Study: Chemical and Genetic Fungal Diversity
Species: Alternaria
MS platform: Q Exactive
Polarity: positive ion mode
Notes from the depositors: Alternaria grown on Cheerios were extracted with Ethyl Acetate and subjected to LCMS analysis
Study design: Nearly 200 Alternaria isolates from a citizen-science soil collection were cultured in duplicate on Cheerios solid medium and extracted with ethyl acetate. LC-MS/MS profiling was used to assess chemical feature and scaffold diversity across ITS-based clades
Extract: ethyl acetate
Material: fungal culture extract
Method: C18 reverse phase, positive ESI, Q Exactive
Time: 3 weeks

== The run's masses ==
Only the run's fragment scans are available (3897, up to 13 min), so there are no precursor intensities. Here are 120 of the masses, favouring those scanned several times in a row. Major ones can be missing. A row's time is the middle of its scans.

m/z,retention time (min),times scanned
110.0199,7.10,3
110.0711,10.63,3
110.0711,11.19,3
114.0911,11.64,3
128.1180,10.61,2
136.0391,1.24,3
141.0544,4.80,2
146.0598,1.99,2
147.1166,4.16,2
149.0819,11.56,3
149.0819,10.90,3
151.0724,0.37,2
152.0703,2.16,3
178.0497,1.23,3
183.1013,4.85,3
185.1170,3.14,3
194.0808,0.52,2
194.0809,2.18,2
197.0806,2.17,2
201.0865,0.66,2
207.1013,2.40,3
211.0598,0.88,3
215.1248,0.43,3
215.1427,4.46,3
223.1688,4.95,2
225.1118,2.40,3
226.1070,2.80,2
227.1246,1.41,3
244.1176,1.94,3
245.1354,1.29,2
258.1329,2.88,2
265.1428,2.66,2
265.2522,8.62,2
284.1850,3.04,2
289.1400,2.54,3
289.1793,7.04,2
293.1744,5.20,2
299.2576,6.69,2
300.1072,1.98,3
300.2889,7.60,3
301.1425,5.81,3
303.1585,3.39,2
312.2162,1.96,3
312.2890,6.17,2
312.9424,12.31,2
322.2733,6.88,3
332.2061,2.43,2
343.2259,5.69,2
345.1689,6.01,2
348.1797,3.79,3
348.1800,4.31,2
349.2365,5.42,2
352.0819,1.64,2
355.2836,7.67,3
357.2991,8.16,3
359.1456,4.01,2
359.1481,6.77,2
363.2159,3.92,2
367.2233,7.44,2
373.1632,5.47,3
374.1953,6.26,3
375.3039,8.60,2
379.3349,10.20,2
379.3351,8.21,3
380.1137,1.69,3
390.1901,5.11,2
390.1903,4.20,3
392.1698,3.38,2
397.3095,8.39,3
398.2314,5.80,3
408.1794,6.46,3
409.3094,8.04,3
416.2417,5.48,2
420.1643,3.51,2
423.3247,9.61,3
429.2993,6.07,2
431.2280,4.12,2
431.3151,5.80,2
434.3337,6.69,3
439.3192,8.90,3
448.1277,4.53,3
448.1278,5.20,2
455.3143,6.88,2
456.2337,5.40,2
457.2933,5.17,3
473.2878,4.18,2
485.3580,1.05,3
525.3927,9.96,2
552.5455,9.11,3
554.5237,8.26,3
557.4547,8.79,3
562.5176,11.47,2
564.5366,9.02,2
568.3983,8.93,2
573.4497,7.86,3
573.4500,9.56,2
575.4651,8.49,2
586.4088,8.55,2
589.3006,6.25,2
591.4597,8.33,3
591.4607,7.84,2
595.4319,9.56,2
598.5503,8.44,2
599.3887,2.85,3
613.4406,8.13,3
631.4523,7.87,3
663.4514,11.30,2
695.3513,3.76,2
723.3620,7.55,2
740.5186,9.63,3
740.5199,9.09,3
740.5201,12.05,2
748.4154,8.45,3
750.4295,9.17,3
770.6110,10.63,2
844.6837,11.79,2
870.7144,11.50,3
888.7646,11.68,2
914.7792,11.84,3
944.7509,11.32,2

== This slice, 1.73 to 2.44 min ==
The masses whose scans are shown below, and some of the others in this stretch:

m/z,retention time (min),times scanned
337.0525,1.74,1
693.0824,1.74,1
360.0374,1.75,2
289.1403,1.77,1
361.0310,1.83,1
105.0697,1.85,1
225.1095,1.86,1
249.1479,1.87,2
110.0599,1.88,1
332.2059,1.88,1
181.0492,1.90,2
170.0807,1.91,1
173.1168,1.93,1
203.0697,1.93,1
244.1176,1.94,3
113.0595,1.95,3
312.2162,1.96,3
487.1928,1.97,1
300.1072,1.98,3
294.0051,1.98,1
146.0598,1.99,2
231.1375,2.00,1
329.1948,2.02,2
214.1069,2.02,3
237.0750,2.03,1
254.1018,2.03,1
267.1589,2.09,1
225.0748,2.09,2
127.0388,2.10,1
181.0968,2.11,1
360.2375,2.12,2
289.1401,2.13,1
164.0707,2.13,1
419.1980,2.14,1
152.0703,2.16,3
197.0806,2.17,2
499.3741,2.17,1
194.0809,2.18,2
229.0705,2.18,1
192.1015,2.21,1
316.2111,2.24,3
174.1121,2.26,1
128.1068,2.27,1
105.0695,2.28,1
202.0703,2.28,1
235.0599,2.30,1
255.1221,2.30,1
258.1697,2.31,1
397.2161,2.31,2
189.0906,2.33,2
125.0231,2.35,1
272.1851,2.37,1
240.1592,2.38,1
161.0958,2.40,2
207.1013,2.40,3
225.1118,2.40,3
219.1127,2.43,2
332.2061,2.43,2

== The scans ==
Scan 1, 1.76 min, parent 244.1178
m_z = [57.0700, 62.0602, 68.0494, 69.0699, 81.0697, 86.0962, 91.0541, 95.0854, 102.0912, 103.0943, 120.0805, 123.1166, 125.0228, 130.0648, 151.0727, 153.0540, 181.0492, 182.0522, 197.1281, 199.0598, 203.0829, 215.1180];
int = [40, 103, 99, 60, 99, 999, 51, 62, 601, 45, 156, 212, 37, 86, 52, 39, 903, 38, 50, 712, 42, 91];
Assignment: Ion formula C11H18NO5+; adduct and structure open. (p = 0.98).
Peak assignments: 57.0700 C4H9+ (loss of C7H9NO5); 69.0699 C5H9+ (loss of C6H9NO5); 81.0697 C6H9+ (loss of C5H9NO5); 91.0541 C7H7+ (loss of C4H11NO5); 95.0854 C7H11+ (loss of C4H7NO5); 123.1166 C9H15+ (loss of C2H3NO5); 181.0492 C9H9O4+; 199.0598 C9H11O5+ (loss of C2H7N)

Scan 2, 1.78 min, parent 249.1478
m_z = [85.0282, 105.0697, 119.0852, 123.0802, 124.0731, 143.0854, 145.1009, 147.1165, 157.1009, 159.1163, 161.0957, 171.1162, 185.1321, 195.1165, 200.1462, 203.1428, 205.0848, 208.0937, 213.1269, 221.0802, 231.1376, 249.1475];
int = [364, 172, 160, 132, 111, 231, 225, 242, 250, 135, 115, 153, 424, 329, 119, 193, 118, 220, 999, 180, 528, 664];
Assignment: Ion formula C15H21O3+; adduct and structure open. (p = 1.00). Likely class: Prenol lipids.
Peak assignments: 85.0282 C4H5O2+ (loss of C11H16O); 105.0697 C8H9+ (loss of C7H12O3); 119.0852 C9H11+ (loss of C6H10O3); 123.0802 C8H11O+ (loss of C7H10O2); 143.0854 C11H11+ (loss of C4H10O3); 145.1009 C11H13+ (loss of C4H8O3); 157.1009 C12H13+ (loss of C3H8O3); 159.1163 C12H15+ (loss of C3H6O3); 161.0957 C11H13O+ (loss of C4H8O2); 171.1162 C13H15+ (loss of C2H6O3); 185.1321 C14H17+ (loss of CH2O2 + H2O); 195.1165 C15H15+ (loss of 3 H2O); 203.1428 C14H19O+ (loss of CH2O2); 205.0848 C12H13O3+ (loss of C3H8); 213.1269 C15H17O+ (loss of 2 H2O); 231.1376 C15H19O2+ (loss of H2O); 249.1475 C15H21O3+ (precursor)

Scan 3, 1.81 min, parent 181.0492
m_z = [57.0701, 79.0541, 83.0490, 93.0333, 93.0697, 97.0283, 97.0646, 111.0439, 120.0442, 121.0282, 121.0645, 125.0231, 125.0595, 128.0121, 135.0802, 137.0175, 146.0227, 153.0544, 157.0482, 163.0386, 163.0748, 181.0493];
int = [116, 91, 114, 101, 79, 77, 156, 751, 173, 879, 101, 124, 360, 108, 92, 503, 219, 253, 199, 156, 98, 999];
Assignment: Ion formula C9H9O4+; adduct and structure open. (p = 1.00).
Peak assignments: 79.0541 C6H7+ (loss of C3H2O4); 83.0490 C5H7O+ (loss of C4H2O3); 93.0333 C6H5O+ (loss of C3H4O3); 93.0697 C7H9+ (loss of C2O4); 97.0283 C5H5O2+ (loss of C4H4O2); 97.0646 C6H9O+ (loss of C3O3); 111.0439 C6H7O2+ (loss of C3H2O2); 121.0282 C7H5O2+ (loss of C2H4O2); 125.0231 C6H5O3+ (loss of C3H4O); 125.0595 C7H9O2+ (loss of C2O2); 153.0544 C8H9O3+ (loss of CO); 163.0386 C9H7O3+ (loss of H2O); 181.0493 C9H9O4+ (precursor)

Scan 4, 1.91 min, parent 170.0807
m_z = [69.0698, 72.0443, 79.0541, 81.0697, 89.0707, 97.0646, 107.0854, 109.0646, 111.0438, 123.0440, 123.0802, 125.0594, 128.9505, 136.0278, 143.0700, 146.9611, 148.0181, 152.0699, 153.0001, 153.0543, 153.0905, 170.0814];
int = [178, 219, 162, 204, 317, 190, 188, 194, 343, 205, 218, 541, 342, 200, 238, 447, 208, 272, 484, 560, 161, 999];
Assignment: Ion formula C8H12NO3+; adduct and structure open. (p = 0.99).
Peak assignments: 69.0698 C5H9+ (loss of C3H3NO3); 72.0443 C3H6NO+ (loss of C5H6O2); 79.0541 C6H7+ (loss of C2H5NO3); 81.0697 C6H9+ (loss of C2H3NO3); 97.0646 C6H9O+ (loss of C2H3NO2); 109.0646 C7H9O+ (loss of CH3NO2); 111.0438 C6H7O2+ (loss of C2H5NO); 123.0440 C7H7O2+ (loss of CH5NO); 125.0594 C7H9O2+ (loss of CH3NO); 143.0700 C7H11O3+ (loss of HCN); 152.0699 C8H10NO2+ (loss of H2O); 153.0543 C8H9O3+ (loss of NH3); 170.0814 C8H12NO3+ (precursor)

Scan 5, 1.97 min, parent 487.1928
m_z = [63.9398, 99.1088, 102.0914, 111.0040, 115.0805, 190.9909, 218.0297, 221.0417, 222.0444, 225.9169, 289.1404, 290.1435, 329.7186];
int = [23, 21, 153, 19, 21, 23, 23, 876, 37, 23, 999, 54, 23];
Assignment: Best ion formula, uncertain: C24H32NaO9+. (p = 0.87).
Peak assignments: 221.0417 C9H10NaO5+; 289.1404 C15H22NaO4+ (loss of C9H10O5)

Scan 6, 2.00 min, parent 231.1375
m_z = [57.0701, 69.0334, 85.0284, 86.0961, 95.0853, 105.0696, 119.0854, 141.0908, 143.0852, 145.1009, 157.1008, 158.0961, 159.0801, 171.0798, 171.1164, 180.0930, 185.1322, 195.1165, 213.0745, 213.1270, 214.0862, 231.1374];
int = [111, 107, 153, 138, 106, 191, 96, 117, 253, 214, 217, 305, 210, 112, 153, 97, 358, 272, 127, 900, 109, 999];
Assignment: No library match. No confident formula. Mass differences fit H2O to 213.1270, 2 H2O to 195.1165, CH2O2 to 185.1322, C2H4O2 to 171.1164. By mass alone: 171.1164 C13H15+, 158.0961 C11H12N+, 157.1008 C12H13+, 145.1009 C11H13+, 143.0852 C11H11+, 119.0854 C9H11+, 105.0696 C8H9+, 95.0853 C7H11+, 86.0961 C5H12N+, 85.0284 C4H5O2+, 69.0334 C4H5O+, 57.0701 C4H9+. Commonly read as 86.0961 (leucine or isoleucine immonium), though other structures fit.

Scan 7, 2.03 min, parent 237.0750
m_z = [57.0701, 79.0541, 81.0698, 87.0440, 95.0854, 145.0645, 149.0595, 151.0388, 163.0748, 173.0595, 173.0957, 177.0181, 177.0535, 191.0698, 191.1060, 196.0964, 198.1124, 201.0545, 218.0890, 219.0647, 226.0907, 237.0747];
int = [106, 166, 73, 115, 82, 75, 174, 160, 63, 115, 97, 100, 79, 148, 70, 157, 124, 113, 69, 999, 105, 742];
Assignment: Ion C12H13O5+, likely [M+H]+ of C12H12O5; structure open. (p = 0.72).
Peak assignments: 57.0701 C4H9+ (loss of C8H4O5); 79.0541 C6H7+ (loss of C6H6O5); 81.0698 C6H9+ (loss of C6H4O5); 87.0440 C4H7O2+ (loss of C8H6O3); 145.0645 C10H9O+ (loss of C2H4O4); 149.0595 C9H9O2+ (loss of C3H4O3); 151.0388 C8H7O3+ (loss of C4H6O2); 163.0748 C10H11O2+ (loss of C2H2O3); 173.0595 C11H9O2+ (loss of CH2O2 + H2O); 177.0181 C9H5O4+ (loss of C3H8O); 177.0535 C10H9O3+ (loss of C2H4O2); 191.0698 C11H11O3+ (loss of CH2O2); 201.0545 C12H9O3+ (loss of 2 H2O); 219.0647 C12H11O4+ (loss of H2O); 237.0747 C12H13O5+ (precursor)

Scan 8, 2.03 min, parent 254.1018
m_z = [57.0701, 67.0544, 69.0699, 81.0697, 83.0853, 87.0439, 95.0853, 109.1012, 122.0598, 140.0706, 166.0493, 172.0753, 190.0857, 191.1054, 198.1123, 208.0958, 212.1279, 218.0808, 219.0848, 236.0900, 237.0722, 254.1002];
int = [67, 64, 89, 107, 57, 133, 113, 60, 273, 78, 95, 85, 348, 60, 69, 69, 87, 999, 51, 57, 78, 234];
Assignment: Appears at about the same time as scan 7, and together they fit one molecule, C12H12O5, as [M+H]+ there and [M+NH4]+ here. The ion is then C12H16NO5+.
Peak assignments: 57.0701 C4H9+ (loss of C8H7NO5); 67.0544 C5H7+ (loss of C7H9NO5); 69.0699 C5H9+ (loss of C7H7NO5); 81.0697 C6H9+ (loss of C6H7NO5); 83.0853 C6H11+ (loss of C6H5NO5); 87.0439 C4H7O2+ (loss of C8H9NO3); 95.0853 C7H11+ (loss of C5H5NO5); 109.1012 C8H13+ (loss of C4H3NO5); 122.0598 C7H8NO+ (loss of C5H8O4); 140.0706 C7H10NO2+ (loss of C5H6O3); 166.0493 C8H8NO3+ (loss of C4H8O2); 172.0753 C11H10NO+; 190.0857 C11H12NO2+ (loss of CH2O2 + H2O); 198.1123 C10H16NO3+ (loss of C2O2); 208.0958 C11H14NO3+ (loss of CH2O2); 218.0808 C12H12NO3+ (loss of 2 H2O); 254.1002 C12H16NO5+ (precursor)

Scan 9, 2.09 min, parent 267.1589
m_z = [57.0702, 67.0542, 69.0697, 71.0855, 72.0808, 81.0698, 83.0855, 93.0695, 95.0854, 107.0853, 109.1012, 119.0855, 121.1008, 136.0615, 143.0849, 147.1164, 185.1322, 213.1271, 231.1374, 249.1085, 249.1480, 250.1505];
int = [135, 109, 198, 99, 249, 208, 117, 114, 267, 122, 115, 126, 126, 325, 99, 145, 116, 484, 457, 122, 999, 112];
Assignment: Ion formula C15H23O4+; adduct and structure open. (p = 0.99).
Peak assignments: 57.0702 C4H9+; 67.0542 C5H7+; 69.0697 C5H9+ (loss of C10H14O4); 71.0855 C5H11+ (loss of C10H12O4); 81.0698 C6H9+ (loss of C9H14O4); 83.0855 C6H11+ (loss of C9H12O4); 93.0695 C7H9+ (loss of C8H14O4); 95.0854 C7H11+ (loss of C8H12O4); 107.0853 C8H11+ (loss of C7H12O4); 109.1012 C8H13+ (loss of C7H10O4); 119.0855 C9H11+ (loss of C6H12O4); 143.0849 C11H11+; 185.1322 C14H17+; 213.1271 C15H17O+ (loss of 3 H2O); 231.1374 C15H19O2+ (loss of 2 H2O); 249.1480 C15H21O3+ (loss of H2O)

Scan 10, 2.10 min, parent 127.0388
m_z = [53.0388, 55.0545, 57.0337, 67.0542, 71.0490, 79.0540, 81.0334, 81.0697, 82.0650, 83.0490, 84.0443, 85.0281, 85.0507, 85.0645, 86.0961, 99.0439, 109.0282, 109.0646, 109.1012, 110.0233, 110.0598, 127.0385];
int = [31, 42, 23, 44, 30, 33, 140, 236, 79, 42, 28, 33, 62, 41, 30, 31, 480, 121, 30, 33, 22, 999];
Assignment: Ion formula C6H7O3+; adduct and structure open. (p = 1.00).
Peak assignments: 53.0388 C4H5+ (loss of C2H2O3); 55.0545 C4H7+ (loss of C2O3); 57.0337 C3H5O+ (loss of C3H2O2); 71.0490 C4H7O+ (loss of C2O2); 81.0334 C5H5O+ (loss of CH2O2); 83.0490 C5H7O+ (loss of CO2); 85.0281 C4H5O2+ (loss of C2H2O); 99.0439 C5H7O2+ (loss of CO); 109.0282 C6H5O2+ (loss of H2O); 127.0385 C6H7O3+ (precursor)

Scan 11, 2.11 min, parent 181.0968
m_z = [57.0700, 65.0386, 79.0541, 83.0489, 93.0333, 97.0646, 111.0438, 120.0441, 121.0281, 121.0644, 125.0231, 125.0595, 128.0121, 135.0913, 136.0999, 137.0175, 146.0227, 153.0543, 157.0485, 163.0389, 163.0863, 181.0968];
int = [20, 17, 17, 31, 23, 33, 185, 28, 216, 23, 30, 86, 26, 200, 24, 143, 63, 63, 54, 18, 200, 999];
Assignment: Ion formula C9H13N2O2+; adduct and structure open. (p = 1.00).
Peak assignments: 57.0700 C4H9+ (loss of C5H4N2O2); 65.0386 C5H5+ (loss of C4H8N2O2); 79.0541 C6H7+ (loss of C3H6N2O2); 83.0489 C5H7O+ (loss of C4H6N2O); 93.0333 C6H5O+ (loss of C3H8N2O); 97.0646 C6H9O+ (loss of C3H4N2O); 111.0438 C6H7O2+ (loss of C3H6N2); 120.0441 C7H6NO+ (loss of C2H7NO); 121.0281 C7H5O2+ (loss of C2H8N2); 121.0644 C8H9O+ (loss of CH4N2O); 125.0595 C7H9O2+ (loss of C2H4N2); 135.0913 C8H11N2+ (loss of CH2O2); 136.0999 C8H12N2+•; 163.0863 C9H11N2O+ (loss of H2O); 181.0968 C9H13N2O2+ (precursor)

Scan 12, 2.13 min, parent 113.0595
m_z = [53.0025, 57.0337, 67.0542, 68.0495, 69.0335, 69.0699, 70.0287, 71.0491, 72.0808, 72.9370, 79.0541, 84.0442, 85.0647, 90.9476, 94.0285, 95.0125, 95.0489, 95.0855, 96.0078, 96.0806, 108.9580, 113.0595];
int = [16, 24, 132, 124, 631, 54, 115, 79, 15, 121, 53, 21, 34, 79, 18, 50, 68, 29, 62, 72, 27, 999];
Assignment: Ion formula C6H9O2+; adduct and structure open. (p = 1.00).
Chance of each structure for C6H10O3 [M+H-H2O]+: (Hydroxyethyl)methacrylate, C=C(C)C(=O)OCCO: 0.14; none of these: 0.86
Peak assignments: 67.0542 C5H7+ (loss of CH2O2); 69.0335 C4H5O+ (loss of C2H4O); 69.0699 C5H9+ (loss of CO2); 71.0491 C4H7O+ (loss of C2H2O); 85.0647 C5H9O+ (loss of CO); 95.0489 C6H7O+ (loss of H2O); 113.0595 C6H9O2+ (precursor)

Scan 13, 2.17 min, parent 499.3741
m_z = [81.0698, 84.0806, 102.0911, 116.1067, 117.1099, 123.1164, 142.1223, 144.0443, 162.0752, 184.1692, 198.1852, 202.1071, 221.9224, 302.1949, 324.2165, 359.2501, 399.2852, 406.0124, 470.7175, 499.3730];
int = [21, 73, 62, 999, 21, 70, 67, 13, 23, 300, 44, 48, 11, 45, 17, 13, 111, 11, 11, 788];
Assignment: Ion C27H51N2O6+, likely [M+H]+ of C27H50N2O6; structure open. (p = 0.94).
Peak assignments: 84.0806 C5H10N+; 102.0911 C5H12NO+; 116.1067 C6H14NO+; 123.1164 C9H15+; 142.1223 C8H16NO+; 184.1692 C11H22NO+; 198.1852 C12H24NO+; 202.1071 C9H16NO4+; 302.1949 C15H28NO5+ (loss of C12H23NO); 399.2852 C21H39N2O5+ (loss of C6H12O); 499.3730 C27H51N2O6+ (precursor)

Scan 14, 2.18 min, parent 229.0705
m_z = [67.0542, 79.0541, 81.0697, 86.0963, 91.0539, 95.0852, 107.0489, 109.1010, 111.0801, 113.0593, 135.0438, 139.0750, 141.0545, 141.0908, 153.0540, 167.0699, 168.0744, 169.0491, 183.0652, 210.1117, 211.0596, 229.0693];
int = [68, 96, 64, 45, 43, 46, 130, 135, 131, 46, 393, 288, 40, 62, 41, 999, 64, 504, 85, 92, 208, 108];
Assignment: Ion C10H13O6+, likely [M+H]+ of C10H12O6; structure open. (p = 0.94).
Chance of each structure for C10H12O6 [M+H]+: COc1cc(C(O)CC(=O)O)oc(=O)c1C: 0.12; none of these: 0.88
Peak assignments: 67.0542 C5H7+ (loss of C5H6O6); 79.0541 C6H7+ (loss of C4H6O6); 81.0697 C6H9+ (loss of C4H4O6); 91.0539 C7H7+ (loss of C3H6O6); 95.0852 C7H11+ (loss of C3H2O6); 107.0489 C7H7O+ (loss of C3H6O5); 111.0801 C7H11O+ (loss of C3H2O5); 113.0593 C6H9O2+ (loss of C4H4O4); 135.0438 C8H7O2+ (loss of C2H6O4); 139.0750 C8H11O2+ (loss of C2H2O4); 141.0908 C8H13O2+ (loss of C2O4); 153.0540 C8H9O3+ (loss of C2H4O3); 167.0699 C9H11O3+ (loss of CH2O3); 169.0491 C8H9O4+ (loss of C2H4O2); 183.0652 C9H11O4+ (loss of CH2O2); 211.0596 C10H11O5+ (loss of H2O); 229.0693 C10H13O6+ (precursor)

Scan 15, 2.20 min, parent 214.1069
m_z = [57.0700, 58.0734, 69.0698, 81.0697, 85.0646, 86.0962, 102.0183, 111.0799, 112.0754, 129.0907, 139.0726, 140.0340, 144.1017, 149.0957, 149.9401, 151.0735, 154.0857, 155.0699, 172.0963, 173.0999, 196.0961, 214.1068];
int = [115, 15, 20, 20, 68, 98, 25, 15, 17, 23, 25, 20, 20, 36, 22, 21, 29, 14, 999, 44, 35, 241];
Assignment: Ion C10H16NO4+, likely [M+H]+ of C10H15NO4; structure open. (p = 0.79).
Peak assignments: 57.0700 C4H9+ (loss of C6H7NO4); 85.0646 C5H9O+ (loss of C5H7NO3); 86.0962 C5H12N+ (loss of C5H4O4); 172.0963 C8H14NO3+ (loss of C2H2O); 214.1068 C10H16NO4+ (precursor)

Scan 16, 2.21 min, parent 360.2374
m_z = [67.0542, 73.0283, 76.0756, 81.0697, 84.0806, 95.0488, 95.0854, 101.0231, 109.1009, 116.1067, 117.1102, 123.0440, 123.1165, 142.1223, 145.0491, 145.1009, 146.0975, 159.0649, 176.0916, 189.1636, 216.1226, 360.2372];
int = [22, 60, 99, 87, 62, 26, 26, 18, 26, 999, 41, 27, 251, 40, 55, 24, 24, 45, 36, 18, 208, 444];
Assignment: Ion C18H34NO6+, likely [M+H]+ of C18H33NO6; structure open. (p = 0.94).
Peak assignments: 73.0283 C3H5O2+; 76.0756 C3H10NO+; 81.0697 C6H9+; 84.0806 C5H10N+; 116.1067 C6H14NO+; 123.1165 C9H15+; 145.0491 C6H9O4+; 159.0649 C7H11O4+; 216.1226 C10H18NO4+ (loss of C8H16O2); 360.2372 C18H34NO6+ (precursor)

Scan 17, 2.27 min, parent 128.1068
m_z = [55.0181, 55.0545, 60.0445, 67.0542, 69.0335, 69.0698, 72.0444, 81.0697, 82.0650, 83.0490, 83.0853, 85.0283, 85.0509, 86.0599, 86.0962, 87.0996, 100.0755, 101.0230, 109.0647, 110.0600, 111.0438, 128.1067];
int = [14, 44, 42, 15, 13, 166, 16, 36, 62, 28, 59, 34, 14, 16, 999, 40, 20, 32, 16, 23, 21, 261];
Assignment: Ion formula C7H14NO+; adduct and structure open. (p = 1.00).
Chance of each structure: 3-Amino-5-methylhexanoic acid, CC(C)CC(N)CC(=O)O as [M+H-H2O]+: 0.24; 4-butylazetidin-2-one, CCCCC1CC(=O)N1 as [M+H]+: 0.05; 3-Amino-4-methylhexanoic acid, CCC(C)C(N)CC(=O)O as [M+H-H2O]+: 0.04; 4-(2-methylpropyl)azetidin-2-one, CC(C)CC1CC(=O)N1 as [M+H]+: 0.03; none of these: 0.64
Peak assignments: 55.0545 C4H7+ (loss of C3H7NO); 60.0445 C2H6NO+ (loss of C5H8); 69.0698 C5H9+ (loss of C2H5NO); 82.0650 C5H8N+ (loss of C2H6O); 83.0853 C6H11+ (loss of CH3NO); 86.0962 C5H12N+ (loss of C2H2O); 128.1067 C7H14NO+ (precursor)

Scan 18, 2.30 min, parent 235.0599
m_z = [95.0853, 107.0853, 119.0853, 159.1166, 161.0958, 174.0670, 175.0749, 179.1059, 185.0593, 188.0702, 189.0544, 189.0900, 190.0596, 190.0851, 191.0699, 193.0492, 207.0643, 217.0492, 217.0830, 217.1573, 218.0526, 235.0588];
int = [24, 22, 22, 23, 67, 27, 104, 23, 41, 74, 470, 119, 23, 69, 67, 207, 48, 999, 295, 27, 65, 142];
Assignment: Ion C12H11O5+, likely [M+H]+ of C12H10O5; structure open. (p = 0.91).
Chance of each structure for C12H10O5 [M+H]+: Cc1cc(=O)c2c(CC(=O)O)cc(O)cc2o1: 0.12; Anhydrobrazilic Acid, COc1ccc2c(=O)c(CC(=O)O)coc2c1: 0.08; 6-acetyl-5,7-dihydroxy-2-methylchromen-4-one, CC(=O)c1c(O)cc2oc(C)cc(=O)c2c1O: 0.04; none of these: 0.76
Peak assignments: 189.0544 C11H9O3+ (loss of CH2O2); 191.0699 C11H11O3+ (loss of CO2); 193.0492 C10H9O4+ (loss of C2H2O); 207.0643 C11H11O4+ (loss of CO); 217.0492 C12H9O4+ (loss of H2O); 235.0588 C12H11O5+ (precursor)

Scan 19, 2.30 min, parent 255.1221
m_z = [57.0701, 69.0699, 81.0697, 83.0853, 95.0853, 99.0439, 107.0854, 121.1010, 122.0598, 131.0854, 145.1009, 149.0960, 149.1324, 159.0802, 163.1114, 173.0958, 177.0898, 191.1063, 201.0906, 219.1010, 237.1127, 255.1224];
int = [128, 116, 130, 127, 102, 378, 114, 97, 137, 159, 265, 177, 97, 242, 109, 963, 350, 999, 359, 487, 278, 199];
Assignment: Ion C13H19O5+, likely [M+H]+ of C13H18O5; structure open. (p = 0.94).
Peak assignments: 57.0701 C4H9+ (loss of C9H10O5); 69.0699 C5H9+ (loss of C8H10O5); 81.0697 C6H9+ (loss of C7H10O5); 83.0853 C6H11+ (loss of C7H8O5); 95.0853 C7H11+ (loss of C6H8O5); 99.0439 C5H7O2+ (loss of C8H12O3); 107.0854 C8H11+ (loss of C5H8O5); 131.0854 C10H11+ (loss of C3H8O5); 145.1009 C11H13+ (loss of C2H6O5); 149.0960 C10H13O+ (loss of C3H6O4); 149.1324 C11H17+ (loss of C2H2O5); 159.0802 C11H11O+; 163.1114 C11H15O+ (loss of C2H4O4); 173.0958 C12H13O+; 177.0898 C11H13O2+ (loss of C2H6O3); 191.1063 C12H15O2+ (loss of CH2O2 + H2O); 201.0906 C13H13O2+ (loss of 3 H2O); 219.1010 C13H15O3+ (loss of 2 H2O); 255.1224 C13H19O5+ (precursor)

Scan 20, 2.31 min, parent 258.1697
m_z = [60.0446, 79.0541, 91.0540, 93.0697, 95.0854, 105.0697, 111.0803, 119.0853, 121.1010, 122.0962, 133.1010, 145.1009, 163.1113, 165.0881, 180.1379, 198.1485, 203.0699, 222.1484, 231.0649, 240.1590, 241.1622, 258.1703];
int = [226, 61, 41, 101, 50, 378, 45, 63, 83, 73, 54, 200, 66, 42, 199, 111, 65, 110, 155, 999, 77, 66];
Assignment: Ion C13H24NO4+, likely [M+H]+ of C13H23NO4; structure open. (p = 0.84).
Peak assignments: 60.0446 C2H6NO+ (loss of C11H18O3); 79.0541 C6H7+ (loss of C7H17NO4); 91.0540 C7H7+; 93.0697 C7H9+ (loss of C6H15NO4); 95.0854 C7H11+ (loss of C6H13NO4); 105.0697 C8H9+; 111.0803 C7H11O+ (loss of C6H13NO3); 119.0853 C9H11+; 122.0962 C8H12N+ (loss of C5H12O4); 145.1009 C11H13+; 163.1113 C11H15O+; 180.1379 C11H18NO+ (loss of C2H6O3); 198.1485 C11H20NO2+ (loss of C2H4O2); 222.1484 C13H20NO2+ (loss of 2 H2O); 240.1590 C13H22NO3+ (loss of H2O); 258.1703 C13H24NO4+ (precursor)

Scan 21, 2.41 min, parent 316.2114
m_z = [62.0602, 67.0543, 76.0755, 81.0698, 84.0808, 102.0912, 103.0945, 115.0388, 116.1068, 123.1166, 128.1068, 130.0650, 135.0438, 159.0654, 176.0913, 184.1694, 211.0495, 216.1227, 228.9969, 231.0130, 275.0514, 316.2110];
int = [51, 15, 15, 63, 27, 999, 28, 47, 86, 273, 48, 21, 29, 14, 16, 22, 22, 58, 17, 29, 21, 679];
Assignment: [M+H]+ of C16H29NO5; a weak lead is COC(=O)CCC(=O)OCCN1C(C)(C)CC(O)CC1(C)C or something close to it. (p = 0.52). Likely class: Fatty Acyls.
Chance of each structure for C16H29NO5 [M+H]+: COC(=O)CCC(=O)OCCN1C(C)(C)CC(O)CC1(C)C: 0.21; C=C(CC(=O)OC)OOCCN1C(C)(C)CC(O)CC1(C)C: 0.06; COC(=O)CCC(=O)OCCN1C(C)(C)CCC(O)C1(C)C: 0.05; COC(=O)CCC(=O)OC1CC(C)(C)N(CCO)C(C)(C)C1 (in silico): 0.03; none of these: 0.65
Peak assignments: 62.0602 C2H8NO+; 81.0698 C6H9+; 102.0912 C5H12NO+; 115.0388 C5H7O3+; 116.1068 C6H14NO+; 123.1166 C9H15+ (loss of C7H15NO5); 128.1068 C7H14NO+ (loss of C9H16O4); 216.1227 C10H18NO4+ (loss of C6H12O); 316.2110 C16H30NO5+ (precursor)

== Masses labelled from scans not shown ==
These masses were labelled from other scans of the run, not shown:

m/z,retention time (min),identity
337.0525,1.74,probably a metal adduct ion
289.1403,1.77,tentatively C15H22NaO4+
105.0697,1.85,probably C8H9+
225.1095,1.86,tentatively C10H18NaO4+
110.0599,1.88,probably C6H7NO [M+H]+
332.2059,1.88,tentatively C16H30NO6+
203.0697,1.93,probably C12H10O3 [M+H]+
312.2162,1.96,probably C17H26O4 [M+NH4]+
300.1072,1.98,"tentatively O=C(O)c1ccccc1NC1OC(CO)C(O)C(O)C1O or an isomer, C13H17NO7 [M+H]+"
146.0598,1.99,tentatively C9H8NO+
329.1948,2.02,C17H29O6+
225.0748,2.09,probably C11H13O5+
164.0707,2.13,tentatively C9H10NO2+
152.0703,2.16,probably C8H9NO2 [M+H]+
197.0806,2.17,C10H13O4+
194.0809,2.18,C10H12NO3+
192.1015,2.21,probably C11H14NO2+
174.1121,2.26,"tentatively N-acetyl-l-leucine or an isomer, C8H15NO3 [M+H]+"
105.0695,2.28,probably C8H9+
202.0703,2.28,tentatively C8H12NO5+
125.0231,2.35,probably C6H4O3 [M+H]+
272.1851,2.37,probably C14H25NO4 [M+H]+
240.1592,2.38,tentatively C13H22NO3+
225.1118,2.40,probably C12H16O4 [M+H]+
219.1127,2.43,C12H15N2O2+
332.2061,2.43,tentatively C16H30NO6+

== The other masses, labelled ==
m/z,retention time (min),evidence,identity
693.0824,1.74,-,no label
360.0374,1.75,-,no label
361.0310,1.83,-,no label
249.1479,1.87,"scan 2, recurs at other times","C15H21O3+ (perhaps background, or a peak's tail)"
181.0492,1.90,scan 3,C9H9O4+
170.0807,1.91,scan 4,C8H12NO3+
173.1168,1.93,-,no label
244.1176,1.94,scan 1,C11H18NO5+
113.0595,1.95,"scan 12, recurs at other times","C6H9O2+ (perhaps background, or a peak's tail)"
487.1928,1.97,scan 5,tentatively C24H32NaO9+
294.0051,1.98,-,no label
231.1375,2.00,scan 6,no label
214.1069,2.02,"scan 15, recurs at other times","probably C10H15NO4 [M+H]+ (perhaps background, or a peak's tail)"
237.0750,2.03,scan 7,probably C12H12O5 [M+H]+
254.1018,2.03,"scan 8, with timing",probably [M+NH4]+ of the molecule that gives 237.0750 (C12H12O5)
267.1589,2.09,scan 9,C15H23O4+
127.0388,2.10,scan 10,C6H7O3+
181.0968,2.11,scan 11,C9H13N2O2+
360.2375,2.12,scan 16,probably C18H33NO6 [M+H]+
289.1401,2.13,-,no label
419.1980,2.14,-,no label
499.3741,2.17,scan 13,probably C27H50N2O6 [M+H]+
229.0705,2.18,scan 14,probably C10H12O6 [M+H]+
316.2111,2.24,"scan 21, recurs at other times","tentatively COC(=O)CCC(=O)OCCN1C(C)(C)CC(O)CC1(C)C or an isomer, C16H29NO5 [M+H]+, usually a lab contaminant (perhaps background, or a peak's tail)"
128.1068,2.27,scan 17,C7H14NO+
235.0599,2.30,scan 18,probably C12H10O5 [M+H]+
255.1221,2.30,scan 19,probably C13H18O5 [M+H]+
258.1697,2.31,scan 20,probably C13H23NO4 [M+H]+
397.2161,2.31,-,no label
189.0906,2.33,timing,probably [M+H-2H2O]+ of the molecule that gives 225.1118 (C12H16O4)
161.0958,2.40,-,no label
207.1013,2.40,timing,probably [M+H-H2O]+ of the molecule that gives 225.1118 (C12H16O4)

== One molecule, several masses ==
- At 2.03 min, 2 masses probably come from one molecule, C12H12O5: 237.0750 [M+H]+ and 254.1018 [M+NH4]+.
- At 2.40 min, 3 masses probably come from one molecule, C12H16O4: 225.1118 [M+H]+, 207.1013 [M+H-H2O]+ and 189.0906 [M+H-2H2O]+.